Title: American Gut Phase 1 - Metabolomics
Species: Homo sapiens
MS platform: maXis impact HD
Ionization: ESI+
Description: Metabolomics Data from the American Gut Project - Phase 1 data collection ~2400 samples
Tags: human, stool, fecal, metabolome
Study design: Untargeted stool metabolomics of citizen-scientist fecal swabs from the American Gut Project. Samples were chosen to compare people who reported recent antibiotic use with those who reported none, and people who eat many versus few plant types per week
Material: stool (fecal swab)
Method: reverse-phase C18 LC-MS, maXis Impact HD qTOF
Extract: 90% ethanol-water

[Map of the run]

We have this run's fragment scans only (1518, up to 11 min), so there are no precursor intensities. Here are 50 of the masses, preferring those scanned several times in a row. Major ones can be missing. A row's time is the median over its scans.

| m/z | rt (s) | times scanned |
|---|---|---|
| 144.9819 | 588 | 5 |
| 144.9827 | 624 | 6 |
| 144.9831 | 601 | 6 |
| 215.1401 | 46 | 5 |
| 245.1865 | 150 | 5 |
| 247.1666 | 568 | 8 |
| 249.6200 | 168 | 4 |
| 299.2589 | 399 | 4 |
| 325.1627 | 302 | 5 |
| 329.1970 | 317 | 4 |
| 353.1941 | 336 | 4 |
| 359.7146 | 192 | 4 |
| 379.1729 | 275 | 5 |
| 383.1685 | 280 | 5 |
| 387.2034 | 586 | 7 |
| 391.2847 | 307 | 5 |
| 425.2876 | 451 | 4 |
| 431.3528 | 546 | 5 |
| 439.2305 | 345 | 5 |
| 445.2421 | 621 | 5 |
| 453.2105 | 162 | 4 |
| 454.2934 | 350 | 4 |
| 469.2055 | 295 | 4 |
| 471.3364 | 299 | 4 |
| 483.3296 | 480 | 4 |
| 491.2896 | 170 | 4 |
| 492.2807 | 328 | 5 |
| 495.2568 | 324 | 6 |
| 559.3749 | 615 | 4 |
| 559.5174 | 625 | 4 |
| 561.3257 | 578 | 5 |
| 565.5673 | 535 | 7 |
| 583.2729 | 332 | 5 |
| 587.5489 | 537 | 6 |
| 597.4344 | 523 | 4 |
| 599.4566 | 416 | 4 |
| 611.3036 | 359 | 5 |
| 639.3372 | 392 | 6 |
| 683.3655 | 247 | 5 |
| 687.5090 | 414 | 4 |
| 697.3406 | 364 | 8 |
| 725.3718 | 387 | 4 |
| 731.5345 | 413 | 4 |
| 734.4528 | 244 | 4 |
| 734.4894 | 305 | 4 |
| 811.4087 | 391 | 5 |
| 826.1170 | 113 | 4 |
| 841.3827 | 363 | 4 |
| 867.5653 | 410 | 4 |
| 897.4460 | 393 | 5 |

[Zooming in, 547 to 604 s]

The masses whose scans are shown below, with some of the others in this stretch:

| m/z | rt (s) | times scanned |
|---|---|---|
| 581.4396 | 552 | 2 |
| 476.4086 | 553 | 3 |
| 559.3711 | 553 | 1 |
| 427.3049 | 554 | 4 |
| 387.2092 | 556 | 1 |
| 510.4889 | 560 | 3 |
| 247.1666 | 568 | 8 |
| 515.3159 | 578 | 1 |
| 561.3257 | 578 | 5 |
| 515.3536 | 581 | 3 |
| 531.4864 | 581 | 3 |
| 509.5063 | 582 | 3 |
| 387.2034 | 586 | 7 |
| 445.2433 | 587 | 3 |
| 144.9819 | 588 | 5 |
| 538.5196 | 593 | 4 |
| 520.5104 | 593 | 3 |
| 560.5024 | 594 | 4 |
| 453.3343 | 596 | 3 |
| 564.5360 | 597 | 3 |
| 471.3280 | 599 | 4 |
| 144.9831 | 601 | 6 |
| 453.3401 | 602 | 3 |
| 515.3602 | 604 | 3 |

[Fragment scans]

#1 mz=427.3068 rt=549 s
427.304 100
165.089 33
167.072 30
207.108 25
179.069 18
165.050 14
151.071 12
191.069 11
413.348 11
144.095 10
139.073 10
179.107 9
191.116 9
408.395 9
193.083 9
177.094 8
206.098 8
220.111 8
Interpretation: No annotation.

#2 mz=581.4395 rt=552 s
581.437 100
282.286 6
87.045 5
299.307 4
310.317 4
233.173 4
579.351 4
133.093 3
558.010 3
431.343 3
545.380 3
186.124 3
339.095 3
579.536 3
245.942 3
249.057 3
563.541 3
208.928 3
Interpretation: Best ion formula, uncertain: C32H62NaO7+. Another ion of the same compound would help confirm this.

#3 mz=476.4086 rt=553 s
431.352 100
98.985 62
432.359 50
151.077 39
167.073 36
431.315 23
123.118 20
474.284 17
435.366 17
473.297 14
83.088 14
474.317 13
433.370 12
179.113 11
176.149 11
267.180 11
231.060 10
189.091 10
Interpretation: Best ion formula, uncertain: C30H54NO3+.

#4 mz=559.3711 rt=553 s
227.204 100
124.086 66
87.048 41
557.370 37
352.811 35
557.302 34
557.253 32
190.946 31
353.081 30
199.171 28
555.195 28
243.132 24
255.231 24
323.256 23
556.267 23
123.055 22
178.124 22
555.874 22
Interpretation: By mass alone: 124.086 C6H10N3+.

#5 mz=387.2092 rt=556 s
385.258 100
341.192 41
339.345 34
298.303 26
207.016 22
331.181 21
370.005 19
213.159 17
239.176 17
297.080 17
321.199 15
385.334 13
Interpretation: Best ion formula, uncertain: C22H31N2O2S+.

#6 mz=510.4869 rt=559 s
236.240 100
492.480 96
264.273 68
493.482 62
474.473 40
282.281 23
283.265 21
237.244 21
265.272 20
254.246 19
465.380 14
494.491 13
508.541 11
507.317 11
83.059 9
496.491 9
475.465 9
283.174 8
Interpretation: Composition C32H64NO3+; not identified further. This scan alone may not settle the call.

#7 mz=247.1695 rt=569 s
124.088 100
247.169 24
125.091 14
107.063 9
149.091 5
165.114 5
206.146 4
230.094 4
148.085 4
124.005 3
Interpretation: Best ion formula, uncertain: C16H23O2+. This scan alone may not settle the call.

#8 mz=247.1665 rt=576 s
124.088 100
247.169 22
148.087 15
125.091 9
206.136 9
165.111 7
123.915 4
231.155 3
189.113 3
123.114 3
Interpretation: Best ion formula, uncertain: C12H19N6+. This scan alone may not settle the call.

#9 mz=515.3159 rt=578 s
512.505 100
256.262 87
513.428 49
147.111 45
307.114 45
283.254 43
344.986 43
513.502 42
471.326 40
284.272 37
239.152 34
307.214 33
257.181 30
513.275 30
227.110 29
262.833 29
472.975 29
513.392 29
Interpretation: Mass differences fit CO2 to 471.326.

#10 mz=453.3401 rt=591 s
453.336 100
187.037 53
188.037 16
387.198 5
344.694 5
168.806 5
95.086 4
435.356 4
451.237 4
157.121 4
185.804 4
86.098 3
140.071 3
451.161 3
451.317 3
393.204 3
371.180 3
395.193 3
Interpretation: By mass alone: 140.071 C7H10NO2+, 95.086 C7H11+.

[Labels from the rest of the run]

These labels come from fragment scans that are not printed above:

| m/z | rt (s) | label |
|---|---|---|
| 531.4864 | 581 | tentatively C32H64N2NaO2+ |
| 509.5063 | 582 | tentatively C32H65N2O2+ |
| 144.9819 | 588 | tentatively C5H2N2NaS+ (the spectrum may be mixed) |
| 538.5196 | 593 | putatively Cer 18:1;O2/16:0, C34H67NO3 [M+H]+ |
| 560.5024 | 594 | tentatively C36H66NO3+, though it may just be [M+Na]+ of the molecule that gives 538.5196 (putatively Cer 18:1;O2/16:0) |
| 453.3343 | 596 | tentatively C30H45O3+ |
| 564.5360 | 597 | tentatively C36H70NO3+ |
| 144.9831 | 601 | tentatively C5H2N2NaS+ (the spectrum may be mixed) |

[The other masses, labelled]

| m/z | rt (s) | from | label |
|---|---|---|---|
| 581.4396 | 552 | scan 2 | tentatively C32H62NaO7+ |
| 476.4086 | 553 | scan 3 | tentatively C30H54NO3+ |
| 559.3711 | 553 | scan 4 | no label |
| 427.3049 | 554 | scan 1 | no label |
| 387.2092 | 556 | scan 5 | tentatively C22H31N2O2S+ |
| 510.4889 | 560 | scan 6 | probably C32H64NO3+ |
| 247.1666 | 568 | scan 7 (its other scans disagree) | tentatively C16H23O2+ |
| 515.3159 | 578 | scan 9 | no label |
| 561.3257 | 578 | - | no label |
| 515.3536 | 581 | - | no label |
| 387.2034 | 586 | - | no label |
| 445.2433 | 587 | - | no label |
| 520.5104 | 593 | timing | probably [M+H-H2O]+ of the molecule that gives 538.5196 (putatively Cer 18:1;O2/16:0) |
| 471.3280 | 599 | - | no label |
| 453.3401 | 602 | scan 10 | no label |
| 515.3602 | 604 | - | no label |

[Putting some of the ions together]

- At 593 s, 2 masses probably come from one molecule, putatively Cer 18:1;O2/16:0 (C34H67NO3): 538.5196 [M+H]+ and 520.5104 [M+H-H2O]+.